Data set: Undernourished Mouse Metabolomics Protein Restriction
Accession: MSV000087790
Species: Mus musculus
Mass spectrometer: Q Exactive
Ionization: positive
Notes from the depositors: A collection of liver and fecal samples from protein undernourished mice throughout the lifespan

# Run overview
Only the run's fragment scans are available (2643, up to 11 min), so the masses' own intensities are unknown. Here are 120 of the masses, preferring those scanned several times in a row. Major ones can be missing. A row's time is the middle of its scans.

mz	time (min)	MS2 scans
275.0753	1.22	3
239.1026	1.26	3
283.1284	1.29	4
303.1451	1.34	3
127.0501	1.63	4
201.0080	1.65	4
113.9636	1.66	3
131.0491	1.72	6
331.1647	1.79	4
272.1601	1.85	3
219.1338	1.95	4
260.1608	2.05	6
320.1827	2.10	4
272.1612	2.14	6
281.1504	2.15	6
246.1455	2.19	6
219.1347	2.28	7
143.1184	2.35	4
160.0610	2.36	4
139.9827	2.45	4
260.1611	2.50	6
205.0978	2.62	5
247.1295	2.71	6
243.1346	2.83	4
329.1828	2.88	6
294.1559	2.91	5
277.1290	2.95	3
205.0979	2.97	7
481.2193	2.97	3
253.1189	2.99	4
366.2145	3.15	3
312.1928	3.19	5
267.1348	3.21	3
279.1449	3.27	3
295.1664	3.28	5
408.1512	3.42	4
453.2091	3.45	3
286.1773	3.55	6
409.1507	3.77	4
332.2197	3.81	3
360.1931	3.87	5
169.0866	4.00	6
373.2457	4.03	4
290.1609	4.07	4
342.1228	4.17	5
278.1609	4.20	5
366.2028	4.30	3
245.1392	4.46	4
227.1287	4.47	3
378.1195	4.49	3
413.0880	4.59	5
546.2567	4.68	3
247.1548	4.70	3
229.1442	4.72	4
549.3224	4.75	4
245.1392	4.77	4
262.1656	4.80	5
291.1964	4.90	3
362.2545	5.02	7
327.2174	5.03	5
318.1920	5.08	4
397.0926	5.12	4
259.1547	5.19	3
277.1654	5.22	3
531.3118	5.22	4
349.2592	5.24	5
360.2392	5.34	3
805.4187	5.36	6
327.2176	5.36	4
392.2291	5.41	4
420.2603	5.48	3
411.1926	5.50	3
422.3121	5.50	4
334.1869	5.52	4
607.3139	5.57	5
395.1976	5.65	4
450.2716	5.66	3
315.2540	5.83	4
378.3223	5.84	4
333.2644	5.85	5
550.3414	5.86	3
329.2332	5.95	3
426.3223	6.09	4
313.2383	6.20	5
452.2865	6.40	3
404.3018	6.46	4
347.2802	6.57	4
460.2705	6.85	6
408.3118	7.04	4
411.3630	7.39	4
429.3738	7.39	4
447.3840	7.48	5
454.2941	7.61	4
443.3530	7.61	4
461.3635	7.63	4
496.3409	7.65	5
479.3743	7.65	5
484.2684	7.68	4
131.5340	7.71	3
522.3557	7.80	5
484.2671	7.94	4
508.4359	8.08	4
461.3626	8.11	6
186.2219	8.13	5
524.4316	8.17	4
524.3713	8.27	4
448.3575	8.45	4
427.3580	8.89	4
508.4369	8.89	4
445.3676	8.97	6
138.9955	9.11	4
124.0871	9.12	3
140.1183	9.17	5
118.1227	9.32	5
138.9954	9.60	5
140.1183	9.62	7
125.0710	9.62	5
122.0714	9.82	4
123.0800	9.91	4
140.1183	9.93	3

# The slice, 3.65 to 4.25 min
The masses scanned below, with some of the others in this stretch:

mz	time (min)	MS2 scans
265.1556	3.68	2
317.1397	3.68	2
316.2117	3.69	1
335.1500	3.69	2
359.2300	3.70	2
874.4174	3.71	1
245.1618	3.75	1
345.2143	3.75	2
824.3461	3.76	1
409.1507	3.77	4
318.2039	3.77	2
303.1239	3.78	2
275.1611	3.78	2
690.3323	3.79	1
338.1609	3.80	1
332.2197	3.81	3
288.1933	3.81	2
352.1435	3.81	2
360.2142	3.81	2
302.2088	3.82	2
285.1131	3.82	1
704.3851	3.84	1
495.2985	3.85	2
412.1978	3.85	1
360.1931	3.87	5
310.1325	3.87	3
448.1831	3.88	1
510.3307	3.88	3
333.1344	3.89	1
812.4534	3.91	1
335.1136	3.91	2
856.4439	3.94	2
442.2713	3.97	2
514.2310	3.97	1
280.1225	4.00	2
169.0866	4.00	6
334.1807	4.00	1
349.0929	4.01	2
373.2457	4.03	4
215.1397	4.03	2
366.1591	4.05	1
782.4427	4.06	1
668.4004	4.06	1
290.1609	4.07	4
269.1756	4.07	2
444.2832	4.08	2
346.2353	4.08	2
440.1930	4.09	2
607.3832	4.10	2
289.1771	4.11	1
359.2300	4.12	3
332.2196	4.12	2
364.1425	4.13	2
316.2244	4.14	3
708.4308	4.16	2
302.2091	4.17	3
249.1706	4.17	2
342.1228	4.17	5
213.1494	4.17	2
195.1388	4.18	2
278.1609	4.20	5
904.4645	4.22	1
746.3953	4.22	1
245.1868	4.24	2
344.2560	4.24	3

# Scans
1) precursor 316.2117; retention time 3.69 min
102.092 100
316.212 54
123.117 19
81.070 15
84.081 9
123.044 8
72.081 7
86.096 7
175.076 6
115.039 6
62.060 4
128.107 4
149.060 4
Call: Likely formula C16H29NO5 ([M+H]+, ion C16H30NO5+). Estimated probability 0.95. Likely class: Fatty Acyls.
Candidates for C16H29NO5 [M+H]+, with the chance of each:
  COC(=O)CCC(=O)OCCN1C(C)(C)CC(O)CC1(C)C: 0.10
  CC1(C)CC(OC(=O)CCCC(=O)O)CC(C)(C)N1CCO (in silico): 0.04
  COC(=O)CCC(=O)OC1CC(C)(C)N(CCO)C(C)(C)C1 (in silico): 0.04
  other: 0.82
Fragment ions:
  m/z 62.060 C2H8NO+
  m/z 72.081 C4H10N+
  m/z 81.070 C6H9+
  m/z 84.081 C5H10N+
  m/z 86.096 C5H12N+
  m/z 102.092 C5H12NO+
  m/z 115.039 C5H7O3+
  m/z 123.044 C7H7O2+
  m/z 123.117 C9H15+
  m/z 316.212 precursor

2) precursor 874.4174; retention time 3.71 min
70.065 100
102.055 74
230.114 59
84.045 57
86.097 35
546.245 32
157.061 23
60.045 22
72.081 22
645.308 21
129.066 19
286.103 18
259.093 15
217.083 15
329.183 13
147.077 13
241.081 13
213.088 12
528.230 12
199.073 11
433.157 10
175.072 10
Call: Likely formula C36H59N9O16 ([M+H]+, ion C36H60N9O16+). Estimated probability 0.92. Likely class: Carboxylic acids and derivatives.
Fragment ions:
  m/z 60.045 C2H6NO+
  m/z 70.065 C4H8N+
  m/z 72.081 C4H10N+
  m/z 84.045 C4H6NO+
  m/z 86.097 C5H12N+
  m/z 102.055 C4H8NO2+
  m/z 129.066 C5H9N2O2+
  m/z 147.077 C5H11N2O3+
  m/z 157.061 C6H9N2O3+
  m/z 175.072 C6H11N2O4+
  m/z 230.114 C9H16N3O4+
  m/z 259.093 C10H15N2O6+
  m/z 286.103 C11H16N3O6+

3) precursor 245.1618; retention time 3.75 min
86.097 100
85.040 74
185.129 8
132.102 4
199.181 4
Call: Formula candidates: C10H21N4O3+, score 0.71. Top candidate: [M+H]+ of C10H20N4O3. Under C10H21N4O3+: assigned ions: 185.129 C9H17N2O2+, 132.102 C6H14NO2+, 86.097 C5H12N+, 85.040 C3H5N2O+.

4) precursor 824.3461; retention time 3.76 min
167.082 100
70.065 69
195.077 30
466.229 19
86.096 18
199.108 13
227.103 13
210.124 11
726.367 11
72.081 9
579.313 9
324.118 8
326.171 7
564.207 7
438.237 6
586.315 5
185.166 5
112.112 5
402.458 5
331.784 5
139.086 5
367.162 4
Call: Neutral losses: H3PO4 to 726.367. Low-mass fragments fit 167.082 C8H11N2O2+, 86.096 C5H12N+, 72.081 C4H10N+, 70.065 C4H8N+. Often a marker: 86.096 (leucine or isoleucine immonium), 70.065 (proline immonium); isomers are possible.

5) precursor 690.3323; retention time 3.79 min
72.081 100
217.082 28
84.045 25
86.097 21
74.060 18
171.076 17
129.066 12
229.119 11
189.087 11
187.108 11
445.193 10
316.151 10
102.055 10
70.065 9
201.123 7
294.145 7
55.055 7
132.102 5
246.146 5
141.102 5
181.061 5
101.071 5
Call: Likely formula C28H47N7O13 ([M+H]+, ion C28H48N7O13+). Estimated probability 0.98. Likely class: Carboxylic acids and derivatives.
Fragment ions:
  m/z 55.055 C4H7+
  m/z 70.065 C4H8N+
  m/z 72.081 C4H10N+
  m/z 74.060 C3H8NO+
  m/z 84.045 C4H6NO+
  m/z 86.097 C5H12N+
  m/z 101.071 C4H9N2O+
  m/z 102.055 C4H8NO2+
  m/z 129.066 C5H9N2O2+
  m/z 132.102 C6H14NO2+
  m/z 141.102 C7H13N2O+
  m/z 171.076 C7H11N2O3+
  m/z 181.061 C8H9N2O3+
  m/z 187.108 C8H15N2O3+
  m/z 189.087 C7H13N2O4+
  m/z 201.123 C9H17N2O3+
  m/z 217.082 C8H13N2O5+
  m/z 294.145 C14H20N3O4+

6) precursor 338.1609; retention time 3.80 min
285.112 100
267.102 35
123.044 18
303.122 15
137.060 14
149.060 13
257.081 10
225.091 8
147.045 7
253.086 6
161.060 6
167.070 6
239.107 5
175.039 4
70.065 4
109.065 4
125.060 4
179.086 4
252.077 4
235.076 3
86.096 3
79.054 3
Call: Likely formula C17H20O6 ([M+NH4]+, ion C17H24NO6+). Estimated probability 0.96.
Candidates for C17H20O6 [M+NH4]+, with the chance of each:
  OCc1cc(CO)c(O)c(Cc2cc(CO)cc(CO)c2O)c1: 0.14
  COc1cc(Cc2cc(CO)c(O)c(CO)c2)cc(CO)c1O (in silico): 0.05
  other: 0.81
Fragment ions:
  m/z 123.044 C7H7O2+
  m/z 137.060 C8H9O2+
  m/z 147.045 C9H7O2+
  m/z 149.060 C9H9O2+
  m/z 161.060 C10H9O2+
  m/z 167.070 C9H11O3+
  m/z 175.039 C10H7O3+
  m/z 225.091 C15H13O2+
  m/z 239.107 C16H15O2+
  m/z 253.086 C16H13O3+
  m/z 257.081 C15H13O4+
  m/z 267.102 C17H15O3+
  m/z 285.112 C17H17O4+
  m/z 303.122 C17H19O5+

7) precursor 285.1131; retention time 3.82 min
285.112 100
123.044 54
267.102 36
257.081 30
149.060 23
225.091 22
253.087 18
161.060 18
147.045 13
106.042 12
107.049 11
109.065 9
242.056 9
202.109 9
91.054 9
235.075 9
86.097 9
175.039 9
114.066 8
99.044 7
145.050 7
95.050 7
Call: Comes out with scan 6, and together they fit one molecule, C17H20O6, as [M+NH4]+ there and [M+H-2H2O]+ here. So this ion is probably C17H17O4+.
Fragment ions:
  m/z 91.054 C7H7+
  m/z 95.050 C6H7O+
  m/z 99.044 C5H7O2+
  m/z 106.042 C7H6O+•
  m/z 107.049 C7H7O+
  m/z 109.065 C7H9O+
  m/z 123.044 C7H7O2+
  m/z 145.050 C6H9O4+
  m/z 147.045 C9H7O2+
  m/z 149.060 C9H9O2+
  m/z 161.060 C10H9O2+
  m/z 175.039 C10H7O3+
  m/z 225.091 C15H13O2+
  m/z 253.087 C16H13O3+
  m/z 257.081 C15H13O4+
  m/z 267.102 C17H15O3+
  m/z 285.112 precursor

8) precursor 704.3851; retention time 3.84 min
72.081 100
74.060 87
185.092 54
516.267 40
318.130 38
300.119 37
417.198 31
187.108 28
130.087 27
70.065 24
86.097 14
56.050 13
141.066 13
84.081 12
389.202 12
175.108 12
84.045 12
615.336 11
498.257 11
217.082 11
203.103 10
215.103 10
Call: Low-mass fragments fit 141.066 C6H9N2O2+, 130.087 C6H12NO2+, 86.097 C5H12N+, 84.081 C5H10N+, 84.045 C4H6NO+, 74.060 C3H8NO+, 72.081 C4H10N+, 70.065 C4H8N+, 56.050 C3H6N+. Often a marker: 70.065 (proline immonium); isomers are possible.

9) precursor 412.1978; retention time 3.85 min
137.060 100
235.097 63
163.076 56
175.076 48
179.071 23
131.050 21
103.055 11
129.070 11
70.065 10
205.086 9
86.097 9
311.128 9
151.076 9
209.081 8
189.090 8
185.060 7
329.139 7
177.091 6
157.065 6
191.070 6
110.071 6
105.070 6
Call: Likely formula C20H26O8 ([M+NH4]+, ion C20H30NO8+). Estimated probability 0.95.
Fragment ions:
  m/z 103.055 C8H7+
  m/z 105.070 C8H9+
  m/z 129.070 C10H9+
  m/z 131.050 C9H7O+
  m/z 137.060 C8H9O2+
  m/z 151.076 C9H11O2+
  m/z 157.065 C11H9O+
  m/z 163.076 C10H11O2+
  m/z 175.076 C11H11O2+
  m/z 177.091 C11H13O2+
  m/z 179.071 C10H11O3+
  m/z 185.060 C12H9O2+
  m/z 189.090 C12H13O2+
  m/z 191.070 C11H11O3+
  m/z 205.086 C12H13O3+
  m/z 209.081 C11H13O4+
  m/z 235.097 C13H15O4+
  m/z 311.128 C19H19O4+
  m/z 329.139 C19H21O5+

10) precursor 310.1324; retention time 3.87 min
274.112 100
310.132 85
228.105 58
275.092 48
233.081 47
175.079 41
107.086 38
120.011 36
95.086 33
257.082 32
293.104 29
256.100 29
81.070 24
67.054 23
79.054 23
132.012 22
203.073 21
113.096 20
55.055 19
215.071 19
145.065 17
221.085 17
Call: Likely formula C12H23NO6S ([M+H]+, ion C12H24NO6S+). Estimated probability 0.95. Likely class: Carboxylic acids and derivatives.
Fragment ions:
  m/z 55.055 C4H7+
  m/z 67.054 C5H7+
  m/z 79.054 C6H7+
  m/z 81.070 C6H9+
  m/z 95.086 C7H11+
  m/z 107.086 C8H11+
  m/z 113.096 C7H13O+
  m/z 120.011 C3H6NO2S+
  m/z 132.012 C4H6NO2S+
  m/z 145.065 C10H9O+
  m/z 175.079 C8H15O2S+
  m/z 203.073 C9H15O3S+
  m/z 221.085 C9H17O4S+
  m/z 228.105 C11H18NO2S+
  m/z 256.100 C12H18NO3S+
  m/z 274.112 C12H20NO4S+
  m/z 310.132 precursor

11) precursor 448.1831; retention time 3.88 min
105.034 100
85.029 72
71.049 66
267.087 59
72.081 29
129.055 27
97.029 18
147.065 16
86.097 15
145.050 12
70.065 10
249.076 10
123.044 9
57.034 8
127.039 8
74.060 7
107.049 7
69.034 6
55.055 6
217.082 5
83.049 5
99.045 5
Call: Ion formula C19H30NO11+; adduct and structure open. Estimated probability 0.99. Likely class: Organooxygen compounds.
Fragment ions:
  m/z 55.055 C4H7+
  m/z 57.034 C3H5O+
  m/z 69.034 C4H5O+
  m/z 71.049 C4H7O+
  m/z 83.049 C5H7O+
  m/z 85.029 C4H5O2+
  m/z 97.029 C5H5O2+
  m/z 99.045 C5H7O2+
  m/z 105.034 C7H5O+
  m/z 107.049 C7H7O+
  m/z 123.044 C7H7O2+
  m/z 127.039 C6H7O3+
  m/z 129.055 C6H9O3+
  m/z 145.050 C6H9O4+
  m/z 147.065 C6H11O4+
  m/z 267.087 C13H15O6+

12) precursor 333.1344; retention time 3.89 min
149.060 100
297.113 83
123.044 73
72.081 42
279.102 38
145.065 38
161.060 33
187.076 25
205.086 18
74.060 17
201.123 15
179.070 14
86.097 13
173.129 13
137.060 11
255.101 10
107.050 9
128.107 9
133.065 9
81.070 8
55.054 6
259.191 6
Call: Neutral losses: 2 H2O to 297.113, 3 H2O to 279.102, C6H10O4 to 187.076. Low-mass fragments fit 173.129 C8H17N2O2+, 128.107 C7H14NO+, 123.044 C7H7O2+, 107.050 C7H7O+, 86.097 C5H12N+, 81.070 C6H9+, 74.060 C3H8NO+, 72.081 C4H10N+, 55.054 C4H7+.

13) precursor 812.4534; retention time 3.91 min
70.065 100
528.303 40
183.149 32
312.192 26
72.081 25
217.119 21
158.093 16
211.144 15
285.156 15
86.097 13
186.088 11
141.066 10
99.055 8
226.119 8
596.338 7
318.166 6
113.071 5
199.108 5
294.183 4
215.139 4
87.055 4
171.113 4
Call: Tentative composition C36H62N9O12+. Estimated probability 0.74.
Fragment ions:
  m/z 70.065 C4H8N+
  m/z 72.081 C4H10N+
  m/z 86.097 C5H12N+
  m/z 99.055 C4H7N2O+
  m/z 113.071 C5H9N2O+
  m/z 141.066 C6H9N2O2+
  m/z 158.093 C6H12N3O2+
  m/z 183.149 C10H19N2O+
  m/z 186.088 C7H12N3O3+
  m/z 199.108 C9H15N2O3+
  m/z 211.144 C11H19N2O2+
  m/z 215.139 C10H19N2O3+
  m/z 217.119 C9H17N2O4+
  m/z 226.119 C10H16N3O3+
  m/z 294.183 C15H24N3O3+
  m/z 312.192 C15H26N3O4+
  m/z 318.166 C13H24N3O6+

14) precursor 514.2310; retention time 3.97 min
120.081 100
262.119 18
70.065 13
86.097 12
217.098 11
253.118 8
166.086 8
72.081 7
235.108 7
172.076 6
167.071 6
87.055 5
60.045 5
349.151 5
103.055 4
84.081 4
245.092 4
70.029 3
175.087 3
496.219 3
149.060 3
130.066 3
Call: Likely formula C25H31N5O7 ([M+H]+, ion C25H32N5O7+). Estimated probability 0.99.
Candidates for C25H31N5O7 [M+H]+, with the chance of each:
  NC(=O)CC(NC(=O)C(N)Cc1ccccc1)C(=O)NC(CO)C(=O)NC(Cc1ccccc1)C(=O)O (in silico): 0.23
  other: 0.77
Fragment ions:
  m/z 60.045 C2H6NO+
  m/z 70.065 C4H8N+
  m/z 72.081 C4H10N+
  m/z 86.097 C5H12N+
  m/z 87.055 C3H7N2O+
  m/z 120.081 C8H10N+
  m/z 166.086 C9H12NO2+
  m/z 167.071 C9H11O3+
  m/z 172.076 C11H10NO+
  m/z 217.098 C12H13N2O2+
  m/z 235.108 C12H15N2O3+
  m/z 253.118 C12H17N2O4+
  m/z 262.119 C13H16N3O3+
  m/z 349.151 C16H21N4O5+

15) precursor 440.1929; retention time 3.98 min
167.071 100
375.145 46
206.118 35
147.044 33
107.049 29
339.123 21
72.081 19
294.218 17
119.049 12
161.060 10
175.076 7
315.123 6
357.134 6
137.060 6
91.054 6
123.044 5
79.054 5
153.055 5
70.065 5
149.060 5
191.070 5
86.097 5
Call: Ion formula C21H30NO9+; adduct and structure open. Estimated probability 1.00.
Fragment ions:
  m/z 79.054 C6H7+
  m/z 91.054 C7H7+
  m/z 107.049 C7H7O+
  m/z 119.049 C8H7O+
  m/z 123.044 C7H7O2+
  m/z 137.060 C8H9O2+
  m/z 147.044 C9H7O2+
  m/z 149.060 C9H9O2+
  m/z 153.055 C8H9O3+
  m/z 161.060 C10H9O2+
  m/z 167.071 C9H11O3+
  m/z 175.076 C11H11O2+
  m/z 191.070 C11H11O3+
  m/z 206.118 C12H16NO2+
  m/z 294.218 C18H30O3+•
  m/z 315.123 C18H19O5+
  m/z 339.123 C20H19O5+
  m/z 357.134 C20H21O6+
  m/z 375.145 C20H23O7+

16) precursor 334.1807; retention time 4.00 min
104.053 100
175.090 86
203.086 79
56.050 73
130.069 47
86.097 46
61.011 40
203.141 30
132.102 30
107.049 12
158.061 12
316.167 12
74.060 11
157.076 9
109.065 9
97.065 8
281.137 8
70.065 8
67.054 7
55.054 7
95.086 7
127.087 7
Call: Likely formula C14H27N3O4S ([M+H]+, ion C14H28N3O4S+). Estimated probability 0.98. Likely class: Carboxylic acids and derivatives.
Candidates for C14H27N3O4S [M+H]+, with the chance of each:
  Met-Ala-Leu, CSCCC(N)C(=O)NC(C)C(=O)NC(CC(C)C)C(=O)O: 0.19
  Met-Ala-Ile, CCC(C)C(NC(=O)C(C)NC(=O)C(N)CCSC)C(=O)O: 0.03
  other: 0.78
Fragment ions:
  m/z 55.054 C4H7+
  m/z 56.050 C3H6N+
  m/z 61.011 C2H5S+
  m/z 67.054 C5H7+
  m/z 70.065 C4H8N+
  m/z 74.060 C3H8NO+
  m/z 86.097 C5H12N+
  m/z 95.086 C7H11+
  m/z 97.065 C6H9O+
  m/z 104.053 C4H10NS+
  m/z 107.049 C7H7O+
  m/z 109.065 C7H9O+
  m/z 127.087 C6H11N2O+
  m/z 130.069 C6H12NS+
  m/z 132.102 C6H14NO2+
  m/z 157.076 C10H9N2+
  m/z 175.090 C7H15N2OS+
  m/z 203.086 C8H15N2O2S+

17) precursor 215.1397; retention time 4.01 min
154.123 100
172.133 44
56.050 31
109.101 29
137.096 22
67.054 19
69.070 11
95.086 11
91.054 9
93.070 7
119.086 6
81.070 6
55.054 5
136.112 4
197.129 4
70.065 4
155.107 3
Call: Ion formula C10H19N2O3+; adduct and structure open. Estimated probability 1.00.
Fragment ions:
  m/z 55.054 C4H7+
  m/z 56.050 C3H6N+
  m/z 67.054 C5H7+
  m/z 69.070 C5H9+
  m/z 81.070 C6H9+
  m/z 91.054 C7H7+
  m/z 93.070 C7H9+
  m/z 95.086 C7H11+
  m/z 109.101 C8H13+
  m/z 119.086 C9H11+
  m/z 136.112 C9H14N+
  m/z 137.096 C9H13O+
  m/z 154.123 C9H16NO+
  m/z 172.133 C9H18NO2+
  m/z 197.129 C10H17N2O2+

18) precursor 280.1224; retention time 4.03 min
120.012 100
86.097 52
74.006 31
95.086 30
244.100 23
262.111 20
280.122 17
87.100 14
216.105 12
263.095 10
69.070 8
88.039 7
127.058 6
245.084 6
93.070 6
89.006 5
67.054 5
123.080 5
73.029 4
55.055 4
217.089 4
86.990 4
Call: Likely formula C11H21NO5S ([M+H]+, ion C11H22NO5S+). Estimated probability 0.96. Likely class: Carboxylic acids and derivatives.
Candidates for C11H21NO5S [M+H]+, with the chance of each:
  CCCCCC(O)C(SCC(N)C(=O)O)C(=O)O (in silico): 0.15
  other: 0.85
Fragment ions:
  m/z 55.055 C4H7+
  m/z 67.054 C5H7+
  m/z 69.070 C5H9+
  m/z 73.029 C3H5O2+
  m/z 74.006 C2H4NS+
  m/z 86.097 C5H12N+
  m/z 88.039 C3H6NO2+
  m/z 89.006 C3H5OS+
  m/z 93.070 C7H9+
  m/z 95.086 C7H11+
  m/z 120.012 C3H6NO2S+
  m/z 123.080 C8H11O+
  m/z 127.058 C7H11S+
  m/z 216.105 C10H18NO2S+
  m/z 217.089 C10H17O3S+
  m/z 244.100 C11H18NO3S+
  m/z 245.084 C11H17O4S+
  m/z 262.111 C11H20NO4S+
  m/z 263.095 C11H19O5S+
  m/z 280.122 precursor

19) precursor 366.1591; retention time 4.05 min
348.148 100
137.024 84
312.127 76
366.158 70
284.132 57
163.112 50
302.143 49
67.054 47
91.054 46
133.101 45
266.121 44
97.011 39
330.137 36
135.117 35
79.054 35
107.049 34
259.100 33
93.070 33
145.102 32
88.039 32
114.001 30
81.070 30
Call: C15H28NO7S+ fits the precursor's mass; [M+H]+ of C15H27NO7S. Structure not assigned.
Fragment ions:
  m/z 67.054 C5H7+
  m/z 79.054 C6H7+
  m/z 81.070 C6H9+
  m/z 88.039 C3H6NO2+
  m/z 91.054 C7H7+
  m/z 93.070 C7H9+
  m/z 97.011 C5H5S+
  m/z 107.049 C7H7O+
  m/z 114.001 C4H4NOS+
  m/z 133.101 C10H13+
  m/z 135.117 C10H15+
  m/z 137.024 C7H5O3+
  m/z 145.102 C11H13+
  m/z 163.112 C11H15O+
  m/z 259.100 C12H19O4S+
  m/z 266.121 C14H20NO2S+
  m/z 284.132 C14H22NO3S+
  m/z 302.143 C14H24NO4S+
  m/z 312.127 C15H22NO4S+
  m/z 330.137 C15H24NO5S+
  m/z 348.148 C15H26NO6S+
  m/z 366.158 precursor

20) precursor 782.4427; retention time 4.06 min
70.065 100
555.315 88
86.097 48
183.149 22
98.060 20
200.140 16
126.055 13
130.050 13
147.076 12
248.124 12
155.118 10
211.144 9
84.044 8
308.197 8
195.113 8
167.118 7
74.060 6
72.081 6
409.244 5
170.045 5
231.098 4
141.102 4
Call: Tentatively CCC(C)C(NC(=O)C(N)CC(N)=O)C(=O)N1CCCC1C(=O)N1CCCC1C(=O)NC(CC(C)C)C(=O)NC(C(=O)NC(CCC(N)=O)C(=O)O)C(C)O or a related isomer (C35H59N9O11, [M+H]+). Estimated probability 0.51. Likely class: Polypeptides.
Candidates for C35H59N9O11 [M+H]+, with the chance of each:
  CCC(C)C(NC(=O)C(N)CC(N)=O)C(=O)N1CCCC1C(=O)N1CCCC1C(=O)NC(CC(C)C)C(=O)NC(C(=O)NC(CCC(N)=O)C(=O)O)C(C)O: 0.10
  other: 0.90
Fragment ions:
  m/z 70.065 C4H8N+
  m/z 72.081 C4H10N+
  m/z 74.060 C3H8NO+
  m/z 84.044 C4H6NO+
  m/z 86.097 C5H12N+
  m/z 98.060 C5H8NO+
  m/z 126.055 C6H8NO2+
  m/z 130.050 C5H8NO3+
  m/z 141.102 C7H13N2O+
  m/z 147.076 C5H11N2O3+
  m/z 155.118 C8H15N2O+
  m/z 167.118 C9H15N2O+
  m/z 183.149 C10H19N2O+
  m/z 195.113 C10H15N2O2+
  m/z 200.140 C9H18N3O2+
  m/z 211.144 C11H19N2O2+
  m/z 231.098 C9H15N2O5+
  m/z 248.124 C9H18N3O5+
  m/z 308.197 C16H26N3O3+

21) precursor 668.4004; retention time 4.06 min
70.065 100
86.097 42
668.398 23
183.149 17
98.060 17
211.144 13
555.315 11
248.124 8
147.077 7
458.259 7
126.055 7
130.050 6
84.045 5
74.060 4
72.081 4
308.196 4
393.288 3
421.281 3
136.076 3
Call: Tentatively CCC(C)C(N)C(=O)N1CCCC1C(=O)N1CCCC1C(=O)NC(CC(C)C)C(=O)NC(C(=O)NC(CCC(N)=O)C(=O)O)C(C)O or a related isomer (C31H53N7O9, [M+H]+). Estimated probability 0.52. Likely class: Polypeptides.
Candidates for C31H53N7O9 [M+H]+, with the chance of each:
  CCC(C)C(N)C(=O)N1CCCC1C(=O)N1CCCC1C(=O)NC(CC(C)C)C(=O)NC(C(=O)NC(CCC(N)=O)C(=O)O)C(C)O: 0.20
  other: 0.80
Fragment ions:
  m/z 70.065 C4H8N+
  m/z 72.081 C4H10N+
  m/z 74.060 C3H8NO+
  m/z 84.045 C4H6NO+
  m/z 86.097 C5H12N+
  m/z 98.060 C5H8NO+
  m/z 126.055 C6H8NO2+
  m/z 130.050 C5H8NO3+
  m/z 147.077 C5H11N2O3+
  m/z 183.149 C10H19N2O+
  m/z 211.144 C11H19N2O2+
  m/z 248.124 C9H18N3O5+
  m/z 458.259 C15H36N7O9+
  m/z 555.315 C25H43N6O8+
  m/z 668.398 precursor

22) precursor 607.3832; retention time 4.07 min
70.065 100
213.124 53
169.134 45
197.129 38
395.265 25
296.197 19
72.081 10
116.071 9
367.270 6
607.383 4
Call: Tentatively CC(C)C(NC(=O)C1CCCN1)C(=O)NC(C(=O)NC(C(=O)N1CCCC1C(=O)N1CCCC1C(=O)O)C(C)C)C(C)C or a related isomer (C30H50N6O7, [M+H]+). Estimated probability 0.62. Likely class: Polypeptides.
Fragment ions:
  m/z 70.065 C4H8N+
  m/z 72.081 C4H10N+
  m/z 116.071 C5H10NO2+
  m/z 169.134 C9H17N2O+
  m/z 197.129 C10H17N2O2+
  m/z 213.124 C10H17N2O3+
  m/z 296.197 C15H26N3O3+
  m/z 395.265 C20H35N4O4+
  m/z 607.383 precursor

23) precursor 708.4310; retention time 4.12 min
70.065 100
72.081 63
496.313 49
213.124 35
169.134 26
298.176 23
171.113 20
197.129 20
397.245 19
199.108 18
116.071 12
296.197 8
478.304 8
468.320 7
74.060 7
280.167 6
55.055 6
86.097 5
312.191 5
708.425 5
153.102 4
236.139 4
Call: Tentatively CC(C)C(NC(=O)C(NC(=O)C1CCCN1C(=O)C(N)C(C)O)C(C)C)C(=O)NC(C(=O)N1CCCC1C(=O)N1CCCC1C(=O)O)C(C)C or a related isomer (C34H57N7O9, [M+H]+). Estimated probability 0.54. Likely class: Polypeptides.
Fragment ions:
  m/z 55.055 C4H7+
  m/z 70.065 C4H8N+
  m/z 72.081 C4H10N+
  m/z 74.060 C3H8NO+
  m/z 86.097 C5H12N+
  m/z 116.071 C5H10NO2+
  m/z 153.102 C8H13N2O+
  m/z 169.134 C9H17N2O+
  m/z 171.113 C8H15N2O2+
  m/z 197.129 C10H17N2O2+
  m/z 199.108 C9H15N2O3+
  m/z 213.124 C10H17N2O3+
  m/z 296.197 C15H26N3O3+
  m/z 298.176 C14H24N3O4+
  m/z 312.191 C15H26N3O4+
  m/z 468.320 C23H42N5O5+
  m/z 478.304 C24H40N5O5+
  m/z 496.313 C24H42N5O6+
  m/z 708.425 precursor

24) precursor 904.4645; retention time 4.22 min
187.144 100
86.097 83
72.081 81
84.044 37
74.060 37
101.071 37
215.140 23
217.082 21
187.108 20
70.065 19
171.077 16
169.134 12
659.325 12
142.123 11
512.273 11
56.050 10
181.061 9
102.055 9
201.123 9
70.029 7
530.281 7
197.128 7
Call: Low-mass fragments fit 171.077 C7H11N2O3+, 169.134 C9H17N2O+, 142.123 C8H16NO+, 102.055 C4H8NO2+, 101.071 C4H9N2O+, 86.097 C5H12N+, 84.044 C4H6NO+, 74.060 C3H8NO+, 72.081 C4H10N+, 70.065 C4H8N+, 70.029 C3H4NO+, 56.050 C3H6N+. Often a marker: 86.097 (leucine or isoleucine immonium), 84.044 (glutamate or glutamine fragment), 70.065 (proline immonium); isomers are possible.

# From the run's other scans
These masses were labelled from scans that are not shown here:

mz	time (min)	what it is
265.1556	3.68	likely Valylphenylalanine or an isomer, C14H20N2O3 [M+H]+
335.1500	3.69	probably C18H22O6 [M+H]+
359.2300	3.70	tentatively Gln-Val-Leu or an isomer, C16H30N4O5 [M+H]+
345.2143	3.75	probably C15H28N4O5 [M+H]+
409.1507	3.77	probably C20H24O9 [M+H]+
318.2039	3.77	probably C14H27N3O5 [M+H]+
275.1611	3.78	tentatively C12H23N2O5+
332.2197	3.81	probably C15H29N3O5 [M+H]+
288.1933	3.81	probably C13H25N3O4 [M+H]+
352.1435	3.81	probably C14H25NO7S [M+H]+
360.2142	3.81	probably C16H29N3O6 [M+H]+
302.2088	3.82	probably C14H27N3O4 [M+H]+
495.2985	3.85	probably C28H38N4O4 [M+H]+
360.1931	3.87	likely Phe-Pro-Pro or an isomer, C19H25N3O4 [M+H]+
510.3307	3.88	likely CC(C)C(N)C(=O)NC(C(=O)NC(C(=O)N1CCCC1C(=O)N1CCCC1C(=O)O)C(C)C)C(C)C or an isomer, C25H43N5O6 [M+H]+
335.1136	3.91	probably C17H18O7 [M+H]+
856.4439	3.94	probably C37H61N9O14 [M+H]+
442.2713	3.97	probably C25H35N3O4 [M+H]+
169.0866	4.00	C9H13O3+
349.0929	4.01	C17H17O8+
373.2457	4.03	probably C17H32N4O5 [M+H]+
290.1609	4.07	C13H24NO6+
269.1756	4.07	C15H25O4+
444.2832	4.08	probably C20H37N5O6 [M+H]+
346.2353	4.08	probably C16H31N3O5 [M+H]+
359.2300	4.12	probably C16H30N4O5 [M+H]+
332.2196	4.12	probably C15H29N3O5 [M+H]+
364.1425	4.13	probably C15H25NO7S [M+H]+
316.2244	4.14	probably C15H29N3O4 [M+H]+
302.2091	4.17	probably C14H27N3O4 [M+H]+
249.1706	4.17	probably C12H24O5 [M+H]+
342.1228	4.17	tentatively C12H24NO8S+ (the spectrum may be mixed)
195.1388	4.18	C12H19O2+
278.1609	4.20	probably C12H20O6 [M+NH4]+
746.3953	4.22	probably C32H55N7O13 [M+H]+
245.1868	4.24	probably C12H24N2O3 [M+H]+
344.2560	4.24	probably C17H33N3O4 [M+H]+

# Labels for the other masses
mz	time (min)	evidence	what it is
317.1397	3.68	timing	probably [M+H-H2O]+ of the molecule that gives 335.1500 (C18H22O6)
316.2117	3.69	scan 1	probably C16H29NO5 [M+H]+
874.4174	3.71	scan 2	probably C36H59N9O16 [M+H]+
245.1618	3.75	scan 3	not assigned
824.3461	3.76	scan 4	not assigned
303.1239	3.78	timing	probably [M+H-H2O]+ of the molecule that gives 338.1609 (C17H20O6)
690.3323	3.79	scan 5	probably C28H47N7O13 [M+H]+
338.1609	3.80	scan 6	probably C17H20O6 [M+NH4]+
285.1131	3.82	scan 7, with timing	probably [M+H-2H2O]+ of the molecule that gives 338.1609 (C17H20O6)
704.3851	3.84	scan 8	not assigned
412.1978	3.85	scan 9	probably C20H26O8 [M+NH4]+
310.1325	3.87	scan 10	probably C12H23NO6S [M+H]+
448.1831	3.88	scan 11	C19H30NO11+
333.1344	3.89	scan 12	not assigned
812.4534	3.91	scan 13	tentatively C36H62N9O12+
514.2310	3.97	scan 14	probably C25H31N5O7 [M+H]+
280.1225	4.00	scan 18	probably C11H21NO5S [M+H]+
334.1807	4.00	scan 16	probably C14H27N3O4S [M+H]+
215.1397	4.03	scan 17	C10H19N2O3+
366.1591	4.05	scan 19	probably C15H27NO7S [M+H]+
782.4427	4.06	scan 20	tentatively CCC(C)C(NC(=O)C(N)CC(N)=O)C(=O)N1CCCC1C(=O)N1CCCC1C(=O)NC(CC(C)C)C(=O)NC(C(=O)NC(CCC(N)=O)C(=O)O)C(C)O or an isomer, C35H59N9O11 [M+H]+
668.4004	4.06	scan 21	tentatively CCC(C)C(N)C(=O)N1CCCC1C(=O)N1CCCC1C(=O)NC(CC(C)C)C(=O)NC(C(=O)NC(CCC(N)=O)C(=O)O)C(C)O or an isomer, C31H53N7O9 [M+H]+
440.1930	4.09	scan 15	C21H30NO9+
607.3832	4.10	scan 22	tentatively CC(C)C(NC(=O)C1CCCN1)C(=O)NC(C(=O)NC(C(=O)N1CCCC1C(=O)N1CCCC1C(=O)O)C(C)C)C(C)C or an isomer, C30H50N6O7 [M+H]+
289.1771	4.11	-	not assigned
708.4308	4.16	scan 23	tentatively CC(C)C(NC(=O)C(NC(=O)C1CCCN1C(=O)C(N)C(C)O)C(C)C)C(=O)NC(C(=O)N1CCCC1C(=O)N1CCCC1C(=O)O)C(C)C or an isomer, C34H57N7O9 [M+H]+
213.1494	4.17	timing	probably [M+H-2H2O]+ of the molecule that gives 249.1706 (C12H24O5)
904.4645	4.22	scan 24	not assigned

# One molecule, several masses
- At 3.69 min, 2 masses probably come from one molecule, C18H22O6: 335.1500 [M+H]+ and 317.1397 [M+H-H2O]+.
- At 3.80 min, 3 masses probably come from one molecule, C17H20O6: 338.1609 [M+NH4]+, 303.1239 [M+H-H2O]+ and 285.1131 [M+H-2H2O]+.
- At 4.17 min, 2 masses probably come from one molecule, C12H24O5: 249.1706 [M+H]+ and 213.1494 [M+H-2H2O]+.